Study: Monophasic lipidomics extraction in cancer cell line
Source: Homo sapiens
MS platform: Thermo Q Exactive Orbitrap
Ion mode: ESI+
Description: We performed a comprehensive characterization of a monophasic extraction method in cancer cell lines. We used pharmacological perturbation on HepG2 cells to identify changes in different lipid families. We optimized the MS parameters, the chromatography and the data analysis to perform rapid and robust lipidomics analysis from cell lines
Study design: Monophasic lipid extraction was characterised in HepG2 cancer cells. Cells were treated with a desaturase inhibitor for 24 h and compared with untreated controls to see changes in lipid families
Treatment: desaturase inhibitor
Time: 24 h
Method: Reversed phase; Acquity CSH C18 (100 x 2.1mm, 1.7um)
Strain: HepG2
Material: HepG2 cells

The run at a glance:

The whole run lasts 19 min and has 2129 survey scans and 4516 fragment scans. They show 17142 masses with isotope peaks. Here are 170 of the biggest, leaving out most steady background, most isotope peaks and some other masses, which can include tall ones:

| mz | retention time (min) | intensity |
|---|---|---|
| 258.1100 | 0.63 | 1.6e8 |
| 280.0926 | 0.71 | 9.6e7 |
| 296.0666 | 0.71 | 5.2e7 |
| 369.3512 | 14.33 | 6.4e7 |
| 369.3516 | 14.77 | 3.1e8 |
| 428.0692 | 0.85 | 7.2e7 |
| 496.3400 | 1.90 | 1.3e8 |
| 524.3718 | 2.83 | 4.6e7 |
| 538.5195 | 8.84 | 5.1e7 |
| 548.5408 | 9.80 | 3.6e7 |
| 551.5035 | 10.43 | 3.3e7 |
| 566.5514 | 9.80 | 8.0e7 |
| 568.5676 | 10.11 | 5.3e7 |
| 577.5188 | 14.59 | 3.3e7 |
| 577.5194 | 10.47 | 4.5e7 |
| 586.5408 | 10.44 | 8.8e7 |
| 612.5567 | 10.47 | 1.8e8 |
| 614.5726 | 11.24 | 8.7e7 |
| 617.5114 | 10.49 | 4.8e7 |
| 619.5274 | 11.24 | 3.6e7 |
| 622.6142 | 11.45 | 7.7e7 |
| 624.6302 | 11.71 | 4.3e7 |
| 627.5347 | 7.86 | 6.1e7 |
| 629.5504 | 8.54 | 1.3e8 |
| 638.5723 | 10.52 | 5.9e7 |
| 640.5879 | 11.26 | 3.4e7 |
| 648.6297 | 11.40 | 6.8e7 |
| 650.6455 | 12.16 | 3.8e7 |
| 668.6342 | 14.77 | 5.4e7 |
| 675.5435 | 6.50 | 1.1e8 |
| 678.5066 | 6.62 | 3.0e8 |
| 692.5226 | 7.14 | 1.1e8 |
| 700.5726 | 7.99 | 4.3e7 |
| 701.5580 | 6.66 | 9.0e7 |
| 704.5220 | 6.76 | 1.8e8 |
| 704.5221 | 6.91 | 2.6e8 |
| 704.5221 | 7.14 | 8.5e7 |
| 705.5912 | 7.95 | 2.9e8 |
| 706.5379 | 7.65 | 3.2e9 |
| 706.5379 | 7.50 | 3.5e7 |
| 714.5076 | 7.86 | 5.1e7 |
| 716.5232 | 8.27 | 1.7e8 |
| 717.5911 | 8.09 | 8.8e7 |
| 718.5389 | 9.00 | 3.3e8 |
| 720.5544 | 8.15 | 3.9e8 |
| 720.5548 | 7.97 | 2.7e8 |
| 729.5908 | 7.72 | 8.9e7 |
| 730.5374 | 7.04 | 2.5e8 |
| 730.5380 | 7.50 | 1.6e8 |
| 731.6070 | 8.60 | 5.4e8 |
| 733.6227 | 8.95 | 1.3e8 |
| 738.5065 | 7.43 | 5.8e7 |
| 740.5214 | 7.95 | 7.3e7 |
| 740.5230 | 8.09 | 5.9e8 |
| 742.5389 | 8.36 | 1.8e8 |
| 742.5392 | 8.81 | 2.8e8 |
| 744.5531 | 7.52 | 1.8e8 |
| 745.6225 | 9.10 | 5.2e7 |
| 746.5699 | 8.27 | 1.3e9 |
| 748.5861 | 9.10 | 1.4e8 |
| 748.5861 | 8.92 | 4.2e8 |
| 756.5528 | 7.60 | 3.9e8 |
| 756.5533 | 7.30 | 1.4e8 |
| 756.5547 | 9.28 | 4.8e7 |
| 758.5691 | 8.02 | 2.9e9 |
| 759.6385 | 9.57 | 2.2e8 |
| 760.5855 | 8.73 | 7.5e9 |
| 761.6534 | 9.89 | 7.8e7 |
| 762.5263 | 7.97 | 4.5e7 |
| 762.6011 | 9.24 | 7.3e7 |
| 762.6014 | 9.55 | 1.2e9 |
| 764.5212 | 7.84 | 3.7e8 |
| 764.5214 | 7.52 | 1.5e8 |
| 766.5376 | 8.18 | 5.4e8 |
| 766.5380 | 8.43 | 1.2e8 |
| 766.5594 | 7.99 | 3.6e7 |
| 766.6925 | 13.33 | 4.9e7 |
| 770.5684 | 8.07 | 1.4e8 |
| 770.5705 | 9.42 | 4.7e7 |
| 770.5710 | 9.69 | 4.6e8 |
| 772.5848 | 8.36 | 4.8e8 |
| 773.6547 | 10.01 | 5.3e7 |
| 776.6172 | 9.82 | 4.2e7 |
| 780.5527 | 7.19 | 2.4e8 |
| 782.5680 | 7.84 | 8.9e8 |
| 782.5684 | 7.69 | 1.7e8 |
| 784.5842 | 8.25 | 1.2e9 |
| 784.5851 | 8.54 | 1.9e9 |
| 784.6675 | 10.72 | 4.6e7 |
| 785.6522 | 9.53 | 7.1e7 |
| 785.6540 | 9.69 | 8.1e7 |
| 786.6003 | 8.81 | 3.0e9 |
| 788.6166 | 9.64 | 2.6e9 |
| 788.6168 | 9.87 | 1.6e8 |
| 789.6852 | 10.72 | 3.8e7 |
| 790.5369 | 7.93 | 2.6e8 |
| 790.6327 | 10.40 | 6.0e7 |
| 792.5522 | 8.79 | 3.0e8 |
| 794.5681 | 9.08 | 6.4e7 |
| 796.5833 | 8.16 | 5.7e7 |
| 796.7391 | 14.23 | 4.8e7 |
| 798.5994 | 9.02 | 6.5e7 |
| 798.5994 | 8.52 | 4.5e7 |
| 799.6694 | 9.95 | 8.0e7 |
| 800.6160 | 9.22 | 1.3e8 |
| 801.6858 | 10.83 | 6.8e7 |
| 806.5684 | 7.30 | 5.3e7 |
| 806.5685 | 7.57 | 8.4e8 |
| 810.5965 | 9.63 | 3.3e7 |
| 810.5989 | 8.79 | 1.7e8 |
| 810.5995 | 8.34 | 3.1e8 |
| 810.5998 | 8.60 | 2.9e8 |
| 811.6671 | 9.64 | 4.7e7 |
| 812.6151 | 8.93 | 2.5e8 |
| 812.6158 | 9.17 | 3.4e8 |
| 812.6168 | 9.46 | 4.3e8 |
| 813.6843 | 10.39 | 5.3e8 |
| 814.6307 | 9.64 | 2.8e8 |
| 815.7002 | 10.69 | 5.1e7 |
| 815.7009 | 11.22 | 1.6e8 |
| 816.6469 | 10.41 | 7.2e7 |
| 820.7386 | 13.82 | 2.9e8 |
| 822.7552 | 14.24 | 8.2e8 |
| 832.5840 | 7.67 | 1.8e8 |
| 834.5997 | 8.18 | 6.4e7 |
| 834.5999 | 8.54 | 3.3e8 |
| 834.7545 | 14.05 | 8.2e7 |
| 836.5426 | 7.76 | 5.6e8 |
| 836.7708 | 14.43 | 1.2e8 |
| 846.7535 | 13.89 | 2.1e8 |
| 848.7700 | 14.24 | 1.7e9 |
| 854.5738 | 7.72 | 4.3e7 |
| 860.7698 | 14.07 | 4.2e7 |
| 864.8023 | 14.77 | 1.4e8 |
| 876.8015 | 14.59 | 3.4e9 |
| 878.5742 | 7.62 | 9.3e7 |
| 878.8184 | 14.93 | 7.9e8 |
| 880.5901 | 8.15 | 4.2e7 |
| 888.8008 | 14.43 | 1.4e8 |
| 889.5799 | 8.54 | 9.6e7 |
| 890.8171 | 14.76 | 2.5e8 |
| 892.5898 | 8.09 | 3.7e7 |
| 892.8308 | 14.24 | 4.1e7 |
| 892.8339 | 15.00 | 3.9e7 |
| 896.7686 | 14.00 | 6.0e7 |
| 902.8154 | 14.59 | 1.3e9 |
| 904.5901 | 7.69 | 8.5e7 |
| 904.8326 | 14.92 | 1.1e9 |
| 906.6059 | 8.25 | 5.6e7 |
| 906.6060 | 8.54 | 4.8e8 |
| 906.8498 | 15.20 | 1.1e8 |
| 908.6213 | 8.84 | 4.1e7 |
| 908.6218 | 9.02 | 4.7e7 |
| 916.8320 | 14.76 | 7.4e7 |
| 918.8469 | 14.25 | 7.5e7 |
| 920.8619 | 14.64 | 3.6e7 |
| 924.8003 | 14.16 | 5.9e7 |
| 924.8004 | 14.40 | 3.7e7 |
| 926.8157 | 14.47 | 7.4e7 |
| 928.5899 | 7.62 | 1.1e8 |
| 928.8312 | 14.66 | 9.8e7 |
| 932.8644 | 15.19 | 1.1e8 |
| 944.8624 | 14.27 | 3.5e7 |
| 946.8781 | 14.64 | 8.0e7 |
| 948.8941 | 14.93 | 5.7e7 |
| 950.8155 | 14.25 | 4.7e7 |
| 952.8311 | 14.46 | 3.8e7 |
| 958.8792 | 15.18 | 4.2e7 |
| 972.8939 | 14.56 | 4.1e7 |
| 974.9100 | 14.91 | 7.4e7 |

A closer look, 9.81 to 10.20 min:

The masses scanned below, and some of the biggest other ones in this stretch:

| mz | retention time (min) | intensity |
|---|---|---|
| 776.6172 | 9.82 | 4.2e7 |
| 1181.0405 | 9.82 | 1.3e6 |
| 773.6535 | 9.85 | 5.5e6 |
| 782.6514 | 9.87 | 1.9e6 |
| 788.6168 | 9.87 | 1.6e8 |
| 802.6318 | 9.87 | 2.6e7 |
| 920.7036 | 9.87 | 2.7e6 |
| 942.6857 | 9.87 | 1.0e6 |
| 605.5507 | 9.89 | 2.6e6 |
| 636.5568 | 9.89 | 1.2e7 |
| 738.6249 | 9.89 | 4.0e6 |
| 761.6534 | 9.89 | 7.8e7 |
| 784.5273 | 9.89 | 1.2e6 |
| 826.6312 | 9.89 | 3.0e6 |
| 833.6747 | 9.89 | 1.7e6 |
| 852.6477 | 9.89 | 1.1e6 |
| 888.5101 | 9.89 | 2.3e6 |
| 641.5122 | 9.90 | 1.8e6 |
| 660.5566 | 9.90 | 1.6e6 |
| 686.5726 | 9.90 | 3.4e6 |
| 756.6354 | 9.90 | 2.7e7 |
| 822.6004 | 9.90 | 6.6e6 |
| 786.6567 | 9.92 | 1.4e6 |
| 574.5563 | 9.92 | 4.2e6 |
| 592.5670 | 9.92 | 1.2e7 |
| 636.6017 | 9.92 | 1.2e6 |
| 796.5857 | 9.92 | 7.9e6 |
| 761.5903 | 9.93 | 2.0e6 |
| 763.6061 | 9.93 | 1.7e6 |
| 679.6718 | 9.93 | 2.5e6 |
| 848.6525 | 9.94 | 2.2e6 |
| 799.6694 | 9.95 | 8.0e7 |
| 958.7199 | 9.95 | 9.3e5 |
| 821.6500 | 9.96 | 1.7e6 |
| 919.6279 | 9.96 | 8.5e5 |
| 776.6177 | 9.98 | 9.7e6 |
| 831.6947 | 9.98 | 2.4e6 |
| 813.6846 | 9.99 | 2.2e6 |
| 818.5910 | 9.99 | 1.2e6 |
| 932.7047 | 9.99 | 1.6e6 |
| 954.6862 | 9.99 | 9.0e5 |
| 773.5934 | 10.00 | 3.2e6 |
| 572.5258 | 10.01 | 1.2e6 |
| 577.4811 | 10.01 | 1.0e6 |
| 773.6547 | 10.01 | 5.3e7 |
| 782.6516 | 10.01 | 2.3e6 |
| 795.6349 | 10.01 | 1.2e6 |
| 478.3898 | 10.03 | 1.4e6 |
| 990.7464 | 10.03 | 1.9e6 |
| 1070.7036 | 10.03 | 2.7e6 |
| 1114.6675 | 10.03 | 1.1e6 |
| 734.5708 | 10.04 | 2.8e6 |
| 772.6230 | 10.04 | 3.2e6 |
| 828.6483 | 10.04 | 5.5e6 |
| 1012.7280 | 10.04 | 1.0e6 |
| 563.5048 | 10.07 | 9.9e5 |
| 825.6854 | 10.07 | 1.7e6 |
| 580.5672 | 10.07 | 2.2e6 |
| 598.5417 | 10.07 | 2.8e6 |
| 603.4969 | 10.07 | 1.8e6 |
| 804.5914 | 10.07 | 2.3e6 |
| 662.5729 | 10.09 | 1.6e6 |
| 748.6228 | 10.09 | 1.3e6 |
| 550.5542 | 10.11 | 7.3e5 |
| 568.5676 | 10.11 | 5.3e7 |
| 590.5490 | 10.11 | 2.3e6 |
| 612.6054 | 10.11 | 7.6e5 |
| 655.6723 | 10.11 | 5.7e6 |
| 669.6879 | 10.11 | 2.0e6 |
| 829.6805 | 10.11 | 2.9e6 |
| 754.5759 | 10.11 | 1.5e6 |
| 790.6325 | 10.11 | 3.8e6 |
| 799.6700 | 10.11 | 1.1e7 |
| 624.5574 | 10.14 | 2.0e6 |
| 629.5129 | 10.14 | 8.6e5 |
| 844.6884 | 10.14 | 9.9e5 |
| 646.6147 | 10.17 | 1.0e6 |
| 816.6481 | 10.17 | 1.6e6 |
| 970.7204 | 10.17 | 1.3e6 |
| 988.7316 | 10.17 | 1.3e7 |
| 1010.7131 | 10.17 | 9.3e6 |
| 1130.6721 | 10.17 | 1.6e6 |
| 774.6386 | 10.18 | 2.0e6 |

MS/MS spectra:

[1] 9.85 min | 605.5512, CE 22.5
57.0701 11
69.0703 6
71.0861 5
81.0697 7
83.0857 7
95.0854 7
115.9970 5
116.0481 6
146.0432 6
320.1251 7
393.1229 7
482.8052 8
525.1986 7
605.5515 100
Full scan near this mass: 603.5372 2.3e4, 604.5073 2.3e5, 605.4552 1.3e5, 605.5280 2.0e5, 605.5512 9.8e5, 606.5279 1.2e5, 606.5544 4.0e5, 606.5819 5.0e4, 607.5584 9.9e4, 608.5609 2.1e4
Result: Tentative composition C39H73O4+. This scan alone may not settle the call.

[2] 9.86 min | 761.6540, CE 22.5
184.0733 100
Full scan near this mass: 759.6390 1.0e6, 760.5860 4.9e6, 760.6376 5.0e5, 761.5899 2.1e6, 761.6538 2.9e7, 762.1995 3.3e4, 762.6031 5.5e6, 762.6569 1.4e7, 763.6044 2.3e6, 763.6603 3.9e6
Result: Likely formula C43H89N2O6P ([M+H]+, ion C43H90N2O6P+). Likely class: Sphingolipids.
Assigned peaks: 184.0733 C5H15NO4P+

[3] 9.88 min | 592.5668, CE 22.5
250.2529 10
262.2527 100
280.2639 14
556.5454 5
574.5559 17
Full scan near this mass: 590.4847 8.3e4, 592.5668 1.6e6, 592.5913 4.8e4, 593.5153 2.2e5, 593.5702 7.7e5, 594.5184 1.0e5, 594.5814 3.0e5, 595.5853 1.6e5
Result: Probably Cer 38:2;O2, C38H73NO3, as [M+H]+.
Assigned peaks: 250.2529 C17H32N+; 262.2527 C18H32N+; 280.2639 C18H34NO+; 556.5454 C38H70NO+; 574.5559 C38H72NO2+

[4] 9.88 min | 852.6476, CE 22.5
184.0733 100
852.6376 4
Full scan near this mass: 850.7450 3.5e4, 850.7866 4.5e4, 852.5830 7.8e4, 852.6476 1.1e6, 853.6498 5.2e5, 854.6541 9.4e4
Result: Likely formula C49H90NO8P ([M+H]+, ion C49H91NO8P+). Likely class: Glycerophospholipids.
Assigned peaks: 184.0733 C5H15NO4P+; 852.6376 precursor

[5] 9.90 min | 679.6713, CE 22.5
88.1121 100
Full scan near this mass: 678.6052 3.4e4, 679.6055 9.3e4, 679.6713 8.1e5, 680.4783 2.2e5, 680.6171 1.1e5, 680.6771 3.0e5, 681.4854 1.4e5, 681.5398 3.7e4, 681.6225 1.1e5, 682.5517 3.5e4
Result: By mass alone: 88.1121 C5H14N+. Candidate ion formulas, none certain: C43H87N2O3+, score 0.40. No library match.

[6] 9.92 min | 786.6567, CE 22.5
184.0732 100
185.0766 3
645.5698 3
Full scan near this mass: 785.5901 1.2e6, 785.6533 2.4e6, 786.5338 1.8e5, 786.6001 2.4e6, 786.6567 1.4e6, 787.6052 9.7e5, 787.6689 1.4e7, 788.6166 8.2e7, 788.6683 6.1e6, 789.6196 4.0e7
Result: Probably SM 40:2;O2, C45H89N2O6P, as [M+H]+. What was isolated is the M+1 isotope of that ion. The spectrum may be mixed.

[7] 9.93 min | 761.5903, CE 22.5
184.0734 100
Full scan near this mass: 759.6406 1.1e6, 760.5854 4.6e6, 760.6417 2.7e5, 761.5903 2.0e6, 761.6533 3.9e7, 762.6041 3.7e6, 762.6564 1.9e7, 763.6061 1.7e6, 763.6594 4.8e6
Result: Probably PC 34:1, C42H82NO8P, as [M+H]+. What was isolated is the M+1 isotope of that ion. The spectrum may be mixed.

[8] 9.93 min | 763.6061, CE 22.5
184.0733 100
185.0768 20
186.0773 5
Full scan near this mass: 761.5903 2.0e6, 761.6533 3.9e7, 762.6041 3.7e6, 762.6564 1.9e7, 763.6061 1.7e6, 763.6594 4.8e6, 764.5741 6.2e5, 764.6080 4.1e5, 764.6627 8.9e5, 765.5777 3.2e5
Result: Probably PC 34:0, C42H84NO8P, as [M+H]+. What was isolated is the M+1 isotope of that ion. The spectrum may be mixed.

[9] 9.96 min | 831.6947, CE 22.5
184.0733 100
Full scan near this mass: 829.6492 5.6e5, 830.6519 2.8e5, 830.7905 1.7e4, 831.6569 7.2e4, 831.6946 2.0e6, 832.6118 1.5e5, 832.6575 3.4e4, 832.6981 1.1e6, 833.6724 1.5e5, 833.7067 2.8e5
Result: Tentative composition C47H96N2O7P+.
Assigned peaks: 184.0733 C5H15NO4P+

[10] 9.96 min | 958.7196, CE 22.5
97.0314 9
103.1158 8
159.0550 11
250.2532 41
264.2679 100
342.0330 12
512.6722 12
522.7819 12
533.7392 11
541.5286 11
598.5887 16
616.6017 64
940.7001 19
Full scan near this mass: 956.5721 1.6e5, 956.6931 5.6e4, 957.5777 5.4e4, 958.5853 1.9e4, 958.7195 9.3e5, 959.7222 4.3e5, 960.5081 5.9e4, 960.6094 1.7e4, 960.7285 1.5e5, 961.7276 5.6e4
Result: Tentatively the lipid Hex2Cer 41:2;O2 (C53H99NO13, [M+H]+).
Assigned peaks: 250.2532 C17H32N+; 264.2679 C18H34N+; 616.6017 C41H78NO2+

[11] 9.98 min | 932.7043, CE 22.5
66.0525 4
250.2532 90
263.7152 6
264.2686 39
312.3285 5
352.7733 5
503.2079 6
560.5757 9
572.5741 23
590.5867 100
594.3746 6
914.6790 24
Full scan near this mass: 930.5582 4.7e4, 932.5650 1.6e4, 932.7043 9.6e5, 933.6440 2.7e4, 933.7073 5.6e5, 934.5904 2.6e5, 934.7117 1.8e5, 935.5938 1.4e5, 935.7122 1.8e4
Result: Tentatively the lipid Hex2Cer 39:1;O2 (C51H97NO13, [M+H]+).
Assigned peaks: 250.2532 C17H32N+; 264.2686 C18H34N+; 560.5757 C38H74NO+; 572.5741 C39H74NO+; 590.5867 C39H76NO2+

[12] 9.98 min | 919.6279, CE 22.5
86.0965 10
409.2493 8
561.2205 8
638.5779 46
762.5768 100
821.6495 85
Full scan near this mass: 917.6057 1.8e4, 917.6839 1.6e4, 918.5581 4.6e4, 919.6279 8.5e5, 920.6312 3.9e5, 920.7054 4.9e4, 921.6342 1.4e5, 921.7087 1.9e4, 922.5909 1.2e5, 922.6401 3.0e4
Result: Mass differences fit H3PO4 to 821.6495. By mass alone: 86.0965 C5H12N+. No confident formula. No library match.

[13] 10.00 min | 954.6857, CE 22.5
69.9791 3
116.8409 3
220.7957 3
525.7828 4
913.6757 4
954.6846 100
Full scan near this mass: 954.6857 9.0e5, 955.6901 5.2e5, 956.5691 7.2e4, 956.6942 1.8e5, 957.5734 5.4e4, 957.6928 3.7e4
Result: Comes out with scan 11, and together they fit one molecule, C51H97NO13, as [M+H]+ there and [M+Na]+ here. The ion is then C51H97NNaO13+.

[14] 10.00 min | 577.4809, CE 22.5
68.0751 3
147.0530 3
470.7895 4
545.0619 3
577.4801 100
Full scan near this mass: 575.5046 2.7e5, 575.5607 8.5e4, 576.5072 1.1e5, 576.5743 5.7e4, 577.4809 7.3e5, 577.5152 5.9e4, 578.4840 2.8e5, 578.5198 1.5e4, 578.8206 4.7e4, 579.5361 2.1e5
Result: Composition C34H66NaO5+; not identified further. Another ion of the same compound would help confirm this.

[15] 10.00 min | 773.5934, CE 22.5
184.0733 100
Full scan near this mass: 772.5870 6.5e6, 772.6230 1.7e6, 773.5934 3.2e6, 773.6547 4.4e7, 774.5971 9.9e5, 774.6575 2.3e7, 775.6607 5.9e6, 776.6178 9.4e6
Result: Tentative composition C43H83NO8P+. The spectrum may be mixed.

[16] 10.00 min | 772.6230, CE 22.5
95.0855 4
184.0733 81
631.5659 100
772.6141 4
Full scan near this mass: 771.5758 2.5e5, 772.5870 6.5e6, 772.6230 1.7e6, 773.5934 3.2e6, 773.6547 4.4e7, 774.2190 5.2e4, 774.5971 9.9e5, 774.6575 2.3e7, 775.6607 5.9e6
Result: [M+H]+ of PC O-36:2, C44H86NO7P. This scan alone may not settle the call. The spectrum may be mixed.
Assigned peaks: 184.0733 C5H15NO4P+; 631.5659 C41H75O4+; 772.6141 precursor

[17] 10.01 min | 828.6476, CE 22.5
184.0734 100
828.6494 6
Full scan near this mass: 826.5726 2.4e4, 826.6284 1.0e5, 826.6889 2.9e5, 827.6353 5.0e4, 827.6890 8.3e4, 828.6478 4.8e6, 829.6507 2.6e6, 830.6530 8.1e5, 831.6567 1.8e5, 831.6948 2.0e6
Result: Likely formula C47H90NO8P ([M+H]+, ion C47H91NO8P+). Likely class: Glycerophospholipids. This scan alone may not settle the call.
Assigned peaks: 184.0734 C5H15NO4P+; 828.6494 precursor

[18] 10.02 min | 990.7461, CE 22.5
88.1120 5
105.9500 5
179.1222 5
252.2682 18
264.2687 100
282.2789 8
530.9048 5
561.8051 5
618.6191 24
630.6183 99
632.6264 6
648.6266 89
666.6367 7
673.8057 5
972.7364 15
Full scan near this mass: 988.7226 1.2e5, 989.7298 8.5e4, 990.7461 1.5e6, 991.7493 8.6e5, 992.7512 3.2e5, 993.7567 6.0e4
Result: Mass differences fit H2O to 972.7364. By mass alone: 88.1120 C5H14N+. No confident formula. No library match.

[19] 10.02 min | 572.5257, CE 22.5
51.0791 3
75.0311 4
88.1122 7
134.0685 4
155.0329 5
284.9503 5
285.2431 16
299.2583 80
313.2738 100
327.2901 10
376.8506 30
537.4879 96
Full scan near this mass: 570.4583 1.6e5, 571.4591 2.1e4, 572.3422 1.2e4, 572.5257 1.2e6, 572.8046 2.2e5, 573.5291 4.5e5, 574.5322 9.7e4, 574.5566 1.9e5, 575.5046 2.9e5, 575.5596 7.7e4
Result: Level 3: DG 15:0_16:0 | C34H66O5 | [M+NH4]+.
Assigned peaks: 88.1122 C5H14N+; 285.2431 C17H33O3+; 299.2583 C18H35O3+; 313.2738 C19H37O3+; 327.2901 C20H39O3+; 537.4879 C34H65O4+

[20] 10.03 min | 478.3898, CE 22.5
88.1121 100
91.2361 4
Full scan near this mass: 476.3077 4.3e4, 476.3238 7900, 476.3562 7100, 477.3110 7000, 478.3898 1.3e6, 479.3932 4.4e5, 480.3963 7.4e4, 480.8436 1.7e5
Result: Composition C29H52NO4+; not identified further. This scan alone may not settle the call.
Assigned peaks: 88.1121 C5H14N+

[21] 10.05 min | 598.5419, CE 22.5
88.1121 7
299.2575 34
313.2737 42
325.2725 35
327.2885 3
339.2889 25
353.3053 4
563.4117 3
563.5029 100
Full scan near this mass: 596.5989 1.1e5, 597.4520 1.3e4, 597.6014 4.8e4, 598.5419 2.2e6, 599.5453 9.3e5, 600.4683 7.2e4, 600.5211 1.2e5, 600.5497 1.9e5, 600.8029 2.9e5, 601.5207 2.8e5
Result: [M+NH4]+ of DG 33:1, C36H68O5 (rule-based lipid annotation). Sum composition; the individual chains are not resolved.
Assigned peaks: 88.1121 C5H14N+; 299.2575 C18H35O3+; 313.2737 C19H37O3+; 325.2725 C20H37O3+; 339.2889 C21H39O3+; 563.5029 C36H67O4+

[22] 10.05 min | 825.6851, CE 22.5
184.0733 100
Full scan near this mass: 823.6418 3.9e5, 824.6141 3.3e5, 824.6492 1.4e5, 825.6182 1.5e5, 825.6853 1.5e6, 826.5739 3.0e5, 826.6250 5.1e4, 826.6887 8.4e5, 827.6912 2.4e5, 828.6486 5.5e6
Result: Tentative composition C48H94N2O6P+.
Assigned peaks: 184.0733 C5H15NO4P+

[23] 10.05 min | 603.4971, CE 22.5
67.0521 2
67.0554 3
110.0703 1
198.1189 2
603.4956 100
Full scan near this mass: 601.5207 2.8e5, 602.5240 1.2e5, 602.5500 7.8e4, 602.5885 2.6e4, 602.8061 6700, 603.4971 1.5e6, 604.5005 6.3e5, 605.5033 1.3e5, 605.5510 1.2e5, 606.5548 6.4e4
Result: Appears at about the same time as scan 21, and together they fit one molecule, C36H68O5, as [M+NH4]+ there and [M+Na]+ here. So this ion is probably C36H68NaO5+.

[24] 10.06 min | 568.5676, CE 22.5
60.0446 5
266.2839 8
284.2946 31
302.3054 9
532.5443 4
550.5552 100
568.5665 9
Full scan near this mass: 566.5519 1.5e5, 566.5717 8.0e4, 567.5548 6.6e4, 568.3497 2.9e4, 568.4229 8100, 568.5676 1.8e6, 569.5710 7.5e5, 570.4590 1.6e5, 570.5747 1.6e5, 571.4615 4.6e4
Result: [M+H]+ of Cer 36:0;O2, C36H73NO3; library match, given at the level the spectrum supports. Class: ceramide.
Assigned peaks: 60.0446 C2H6NO+; 266.2839 C18H36N+; 284.2946 C18H38NO+; 302.3054 C18H40NO2+; 532.5443 C36H70NO+; 550.5552 C36H72NO2+; 568.5665 precursor

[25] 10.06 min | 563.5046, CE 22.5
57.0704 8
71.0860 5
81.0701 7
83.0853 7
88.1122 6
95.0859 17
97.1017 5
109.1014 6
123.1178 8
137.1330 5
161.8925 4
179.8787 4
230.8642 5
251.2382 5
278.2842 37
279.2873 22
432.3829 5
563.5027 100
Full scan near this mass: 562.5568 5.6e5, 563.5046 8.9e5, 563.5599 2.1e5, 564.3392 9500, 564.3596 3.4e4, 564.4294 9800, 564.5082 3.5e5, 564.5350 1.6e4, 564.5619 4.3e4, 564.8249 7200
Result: Elutes with scan 21, whose fragments include this mass, so it may be a piece formed before the scan. Going by this scan only: By mass alone: 137.1330 C10H17+, 109.1014 C8H13+, 97.1017 C7H13+, 95.0859 C7H11+, 88.1122 C5H14N+, 83.0853 C6H11+, 81.0701 C6H9+, 71.0860 C5H11+, 57.0704 C4H9+. No confident formula. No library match.

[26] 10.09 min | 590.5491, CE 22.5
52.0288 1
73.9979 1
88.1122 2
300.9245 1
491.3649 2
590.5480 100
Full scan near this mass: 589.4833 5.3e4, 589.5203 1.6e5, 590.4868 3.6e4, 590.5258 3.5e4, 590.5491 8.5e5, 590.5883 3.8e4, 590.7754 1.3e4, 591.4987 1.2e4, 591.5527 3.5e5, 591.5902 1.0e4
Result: Comes out with scan 24, and together they fit one molecule, C36H73NO3, as [M+H]+ there and [M+Na]+ here. That would make the ion C36H73NNaO3+.

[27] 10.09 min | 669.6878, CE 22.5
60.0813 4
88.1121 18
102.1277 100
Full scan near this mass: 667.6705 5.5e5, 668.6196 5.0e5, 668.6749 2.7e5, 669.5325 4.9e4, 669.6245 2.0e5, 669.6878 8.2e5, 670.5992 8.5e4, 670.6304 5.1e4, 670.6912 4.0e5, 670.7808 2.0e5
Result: Candidate ion formulas, none certain: C42H89N2O3+, score 0.87. Top candidate: [M+H]+ of C42H88N2O3. Under C42H89N2O3+: fragment formulas: 102.1277 C6H16N+, 88.1121 C5H14N+, 60.0813 C3H10N+. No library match.

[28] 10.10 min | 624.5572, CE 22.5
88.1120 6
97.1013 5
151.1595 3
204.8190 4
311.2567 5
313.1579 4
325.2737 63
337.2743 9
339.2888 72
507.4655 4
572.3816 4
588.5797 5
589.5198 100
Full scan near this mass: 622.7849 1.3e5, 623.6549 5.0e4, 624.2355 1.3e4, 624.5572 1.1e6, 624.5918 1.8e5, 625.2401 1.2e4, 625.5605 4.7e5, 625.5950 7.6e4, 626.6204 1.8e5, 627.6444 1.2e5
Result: DG 17:1_18:1, C38H70O5, [M+NH4]+; diacylglycerol by its class-specific fragments.
Assigned peaks: 88.1120 C5H14N+; 97.1013 C7H13+; 311.2567 C19H35O3+; 325.2737 C20H37O3+; 337.2743 C21H37O3+; 339.2888 C21H39O3+; 589.5198 C38H69O4+

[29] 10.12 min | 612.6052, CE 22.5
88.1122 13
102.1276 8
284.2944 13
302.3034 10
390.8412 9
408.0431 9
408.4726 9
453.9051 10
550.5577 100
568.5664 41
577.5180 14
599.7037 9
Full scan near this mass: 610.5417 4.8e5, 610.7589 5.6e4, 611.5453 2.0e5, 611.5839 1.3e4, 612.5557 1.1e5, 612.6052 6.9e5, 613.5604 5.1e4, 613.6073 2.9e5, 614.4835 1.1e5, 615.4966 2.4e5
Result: Likely inorganic or metal-containing ion.

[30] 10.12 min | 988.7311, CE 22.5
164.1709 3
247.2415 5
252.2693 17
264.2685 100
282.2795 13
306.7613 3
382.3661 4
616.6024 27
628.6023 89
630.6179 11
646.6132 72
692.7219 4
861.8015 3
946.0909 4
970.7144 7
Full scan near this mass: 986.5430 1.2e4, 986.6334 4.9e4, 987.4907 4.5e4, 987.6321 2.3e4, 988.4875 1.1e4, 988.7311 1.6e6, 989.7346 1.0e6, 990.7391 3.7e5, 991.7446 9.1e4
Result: Tentatively the lipid Hex2Cer 42:2;O3 (C54H101NO14, [M+H]+).
Assigned peaks: 247.2415 C18H31+; 252.2693 C17H34N+; 264.2685 C18H34N+; 282.2795 C18H36NO+; 382.3661 C24H48NO2+; 616.6024 C41H78NO2+; 628.6023 C42H78NO2+; 630.6179 C42H80NO2+; 646.6132 C42H80NO3+; 970.7144 C54H100NO13+

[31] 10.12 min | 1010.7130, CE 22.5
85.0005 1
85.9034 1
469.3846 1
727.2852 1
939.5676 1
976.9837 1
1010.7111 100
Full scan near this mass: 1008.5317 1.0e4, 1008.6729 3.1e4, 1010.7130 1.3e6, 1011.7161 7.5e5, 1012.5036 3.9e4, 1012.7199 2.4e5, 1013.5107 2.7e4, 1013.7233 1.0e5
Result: Appears at about the same time as scan 30, and together they fit one molecule, C54H101NO14, as [M+H]+ there and [M+Na]+ here. The ion is then C54H101NNaO14+.

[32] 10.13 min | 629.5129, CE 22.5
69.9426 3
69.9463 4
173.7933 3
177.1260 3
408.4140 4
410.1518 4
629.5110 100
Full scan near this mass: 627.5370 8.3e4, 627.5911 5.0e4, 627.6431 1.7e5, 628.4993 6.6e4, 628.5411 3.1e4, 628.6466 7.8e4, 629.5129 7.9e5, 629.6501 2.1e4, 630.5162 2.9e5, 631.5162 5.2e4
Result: Comes out with scan 28, and the two masses fit one molecule, C38H70O5, as [M+NH4]+ there and [M+Na]+ here. The ion is then C38H70NaO5+.

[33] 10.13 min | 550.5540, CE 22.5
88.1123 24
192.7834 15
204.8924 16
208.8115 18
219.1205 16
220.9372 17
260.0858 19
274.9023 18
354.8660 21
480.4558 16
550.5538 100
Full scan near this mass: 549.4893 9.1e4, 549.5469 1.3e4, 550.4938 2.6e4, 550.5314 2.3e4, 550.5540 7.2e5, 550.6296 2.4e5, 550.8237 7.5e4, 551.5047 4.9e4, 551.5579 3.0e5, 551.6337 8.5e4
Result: Comes out with scan 24, whose fragments include this mass, so it may be a piece broken off in the ion source. Without that clue: Tentative composition C36H72NO2+. Another ion of the same compound would help confirm this.

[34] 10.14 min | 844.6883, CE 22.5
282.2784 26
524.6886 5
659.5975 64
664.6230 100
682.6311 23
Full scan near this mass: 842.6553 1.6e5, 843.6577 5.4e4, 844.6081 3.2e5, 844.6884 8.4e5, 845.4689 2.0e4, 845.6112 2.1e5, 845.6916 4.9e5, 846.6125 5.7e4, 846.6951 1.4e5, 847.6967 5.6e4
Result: Probably HexCer 42:1;O4, C48H93NO10, as [M+H]+.
Assigned peaks: 282.2784 C18H36NO+; 664.6230 C42H82NO4+; 682.6311 C42H84NO5+

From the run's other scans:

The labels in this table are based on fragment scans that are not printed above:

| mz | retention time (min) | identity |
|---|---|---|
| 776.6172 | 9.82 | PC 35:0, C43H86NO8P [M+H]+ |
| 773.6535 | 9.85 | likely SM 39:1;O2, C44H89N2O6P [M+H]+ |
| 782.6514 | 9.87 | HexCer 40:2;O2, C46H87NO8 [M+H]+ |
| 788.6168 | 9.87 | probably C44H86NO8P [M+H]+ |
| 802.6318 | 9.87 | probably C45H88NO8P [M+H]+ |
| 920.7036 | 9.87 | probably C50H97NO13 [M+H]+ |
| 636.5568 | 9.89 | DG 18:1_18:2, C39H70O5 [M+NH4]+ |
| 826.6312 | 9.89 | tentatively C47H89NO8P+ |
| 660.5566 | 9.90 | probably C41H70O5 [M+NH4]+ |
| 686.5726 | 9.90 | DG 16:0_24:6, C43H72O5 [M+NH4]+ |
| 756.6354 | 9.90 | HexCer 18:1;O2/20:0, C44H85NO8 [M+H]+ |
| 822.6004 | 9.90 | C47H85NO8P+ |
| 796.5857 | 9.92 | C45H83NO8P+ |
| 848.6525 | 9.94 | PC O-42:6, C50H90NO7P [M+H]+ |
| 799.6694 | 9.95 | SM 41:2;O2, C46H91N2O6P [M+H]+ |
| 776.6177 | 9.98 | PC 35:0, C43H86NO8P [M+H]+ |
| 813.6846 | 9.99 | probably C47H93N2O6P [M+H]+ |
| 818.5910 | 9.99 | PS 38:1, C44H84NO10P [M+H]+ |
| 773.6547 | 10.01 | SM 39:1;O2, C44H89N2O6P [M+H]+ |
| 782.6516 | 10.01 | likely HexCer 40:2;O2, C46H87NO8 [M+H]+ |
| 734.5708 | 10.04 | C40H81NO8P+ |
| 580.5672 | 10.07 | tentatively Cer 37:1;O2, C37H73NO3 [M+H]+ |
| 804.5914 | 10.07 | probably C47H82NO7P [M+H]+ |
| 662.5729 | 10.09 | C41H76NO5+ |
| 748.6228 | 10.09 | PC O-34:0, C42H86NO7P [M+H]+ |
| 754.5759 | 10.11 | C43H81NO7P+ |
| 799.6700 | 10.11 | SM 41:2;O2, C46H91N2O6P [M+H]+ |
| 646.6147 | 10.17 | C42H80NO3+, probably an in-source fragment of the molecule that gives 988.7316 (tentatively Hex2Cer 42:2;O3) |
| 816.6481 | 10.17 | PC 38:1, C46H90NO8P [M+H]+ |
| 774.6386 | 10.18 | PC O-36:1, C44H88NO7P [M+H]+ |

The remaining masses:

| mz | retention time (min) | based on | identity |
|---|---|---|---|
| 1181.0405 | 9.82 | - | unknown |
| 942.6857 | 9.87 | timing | probably [M+Na]+ of the molecule that gives 920.7036 (C50H97NO13) |
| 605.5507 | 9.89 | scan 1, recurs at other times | tentatively C39H73O4+ (perhaps background, or a peak's tail) |
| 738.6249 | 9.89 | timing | probably [M+H-H2O]+ of the molecule that gives 756.6354 (HexCer 18:1;O2/20:0) |
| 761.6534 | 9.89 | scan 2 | probably C43H89N2O6P [M+H]+ |
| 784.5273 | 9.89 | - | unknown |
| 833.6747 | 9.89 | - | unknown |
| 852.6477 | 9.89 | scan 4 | probably C49H90NO8P [M+H]+ |
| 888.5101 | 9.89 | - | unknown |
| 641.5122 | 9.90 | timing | probably [M+Na]+ of the molecule that gives 636.5568 (DG 18:1_18:2) |
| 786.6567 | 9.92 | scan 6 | perhaps an isotope peak of C45H90N2O6P+ |
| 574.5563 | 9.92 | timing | probably [M+H-H2O]+ of the molecule that gives 592.5670 (likely Cer 38:2;O2) |
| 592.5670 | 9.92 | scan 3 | likely Cer 38:2;O2, C38H73NO3 [M+H]+ |
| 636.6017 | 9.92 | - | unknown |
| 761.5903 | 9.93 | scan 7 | perhaps an isotope peak of C42H83NO8P+ |
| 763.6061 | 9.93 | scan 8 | perhaps an isotope peak of C42H85NO8P+ |
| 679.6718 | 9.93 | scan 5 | unknown |
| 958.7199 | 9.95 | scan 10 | tentatively Hex2Cer 41:2;O2, C53H99NO13 [M+H]+ |
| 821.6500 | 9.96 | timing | probably [M+Na]+ of the molecule that gives 799.6694 (SM 41:2;O2) |
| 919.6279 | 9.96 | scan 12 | unknown |
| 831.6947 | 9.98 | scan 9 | tentatively C47H96N2O7P+ |
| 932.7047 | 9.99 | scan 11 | tentatively Hex2Cer 39:1;O2, C51H97NO13 [M+H]+ |
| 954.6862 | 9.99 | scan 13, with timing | probably [M+Na]+ of the molecule that gives 932.7047 (tentatively Hex2Cer 39:1;O2) |
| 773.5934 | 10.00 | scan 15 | perhaps an isotope peak of C43H83NO8P+ |
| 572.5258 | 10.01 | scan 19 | DG 15:0_16:0, C34H66O5 [M+NH4]+ |
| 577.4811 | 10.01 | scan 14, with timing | probably [M+Na]+ of the molecule that gives 572.5258 (DG 15:0_16:0) |
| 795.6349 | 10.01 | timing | probably [M+Na]+ of the molecule that gives 773.6547 (SM 39:1;O2) |
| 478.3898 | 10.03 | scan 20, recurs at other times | probably C29H52NO4+ (perhaps background, or a peak's tail) |
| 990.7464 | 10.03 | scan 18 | unknown |
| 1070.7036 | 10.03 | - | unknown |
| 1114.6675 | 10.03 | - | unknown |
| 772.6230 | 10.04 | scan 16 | likely PC O-36:2, C44H86NO7P [M+H]+ (the spectrum may be mixed) |
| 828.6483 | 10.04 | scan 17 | probably C47H90NO8P [M+H]+ |
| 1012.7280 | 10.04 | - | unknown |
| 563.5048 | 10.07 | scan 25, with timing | probably an in-source fragment of the molecule that gives 598.5417 (DG 33:1) |
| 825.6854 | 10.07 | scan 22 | tentatively C48H94N2O6P+ |
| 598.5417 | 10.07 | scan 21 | DG 33:1, C36H68O5 [M+NH4]+ |
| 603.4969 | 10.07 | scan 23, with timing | probably [M+Na]+ of the molecule that gives 598.5417 (DG 33:1) |
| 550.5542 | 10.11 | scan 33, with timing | C36H72NO2+, probably an in-source fragment of the molecule that gives 568.5676 (putatively Cer 36:0;O2) |
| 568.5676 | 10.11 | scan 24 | putatively Cer 36:0;O2, C36H73NO3 [M+H]+ |
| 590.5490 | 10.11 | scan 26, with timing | probably [M+Na]+ of the molecule that gives 568.5676 (putatively Cer 36:0;O2) |
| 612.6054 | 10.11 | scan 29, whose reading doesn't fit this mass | unknown |
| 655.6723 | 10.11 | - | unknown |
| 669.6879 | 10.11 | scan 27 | unknown |
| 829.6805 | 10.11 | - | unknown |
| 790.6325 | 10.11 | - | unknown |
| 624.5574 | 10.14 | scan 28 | DG 17:1_18:1, C38H70O5 [M+NH4]+ |
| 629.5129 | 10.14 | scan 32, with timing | probably [M+Na]+ of the molecule that gives 624.5574 (DG 17:1_18:1) |
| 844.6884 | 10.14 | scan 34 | likely HexCer 42:1;O4, C48H93NO10 [M+H]+ |
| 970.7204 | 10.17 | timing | probably [M+H-H2O]+ of the molecule that gives 988.7316 (tentatively Hex2Cer 42:2;O3) |
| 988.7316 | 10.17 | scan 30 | tentatively Hex2Cer 42:2;O3, C54H101NO14 [M+H]+ |
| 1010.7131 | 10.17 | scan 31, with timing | probably [M+Na]+ of the molecule that gives 988.7316 (tentatively Hex2Cer 42:2;O3) |
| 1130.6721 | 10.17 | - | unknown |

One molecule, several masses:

- At 9.87 min, 2 masses probably come from one molecule, C50H97NO13: 920.7036 [M+H]+ and 942.6857 [M+Na]+.
- At 9.89 min, 2 masses probably come from one molecule, DG 18:1_18:2 (C39H70O5): 636.5568 [M+NH4]+ and 641.5122 [M+Na]+.
- At 9.90 min, 2 masses probably come from one molecule, HexCer 18:1;O2/20:0 (C44H85NO8): 756.6354 [M+H]+ and 738.6249 [M+H-H2O]+.
- At 9.92 min, 2 masses probably come from one molecule, likely Cer 38:2;O2 (C38H73NO3): 592.5670 [M+H]+ and 574.5563 [M+H-H2O]+.
- At 9.95 min, 2 masses probably come from one molecule, SM 41:2;O2 (C46H91N2O6P): 799.6694 [M+H]+ and 821.6500 [M+Na]+.
- At 9.99 min, 2 masses probably come from one molecule, tentatively Hex2Cer 39:1;O2 (C51H97NO13): 932.7047 [M+H]+ and 954.6862 [M+Na]+.
- At 10.01 min, 2 masses probably come from one molecule, DG 15:0_16:0 (C34H66O5): 572.5258 [M+NH4]+ and 577.4811 [M+Na]+.
- At 10.01 min, 2 masses probably come from one molecule, SM 39:1;O2 (C44H89N2O6P): 773.6547 [M+H]+ and 795.6349 [M+Na]+.
- At 10.07 min, 3 masses probably come from one molecule, DG 33:1 (C36H68O5): 598.5417 [M+NH4]+, 603.4969 [M+Na]+ and 563.5048 fragment.
- At 10.11 min, 3 masses probably come from one molecule, putatively Cer 36:0;O2 (C36H73NO3): 568.5676 [M+H]+, 590.5490 [M+Na]+ and 550.5542 fragment.
- At 10.14 min, 2 masses probably come from one molecule, DG 17:1_18:1 (C38H70O5): 624.5574 [M+NH4]+ and 629.5129 [M+Na]+.
- At 10.17 min, 4 masses probably come from one molecule, tentatively Hex2Cer 42:2;O3 (C54H101NO14): 988.7316 [M+H]+, 1010.7131 [M+Na]+, 970.7204 [M+H-H2O]+ and 646.6147 fragment.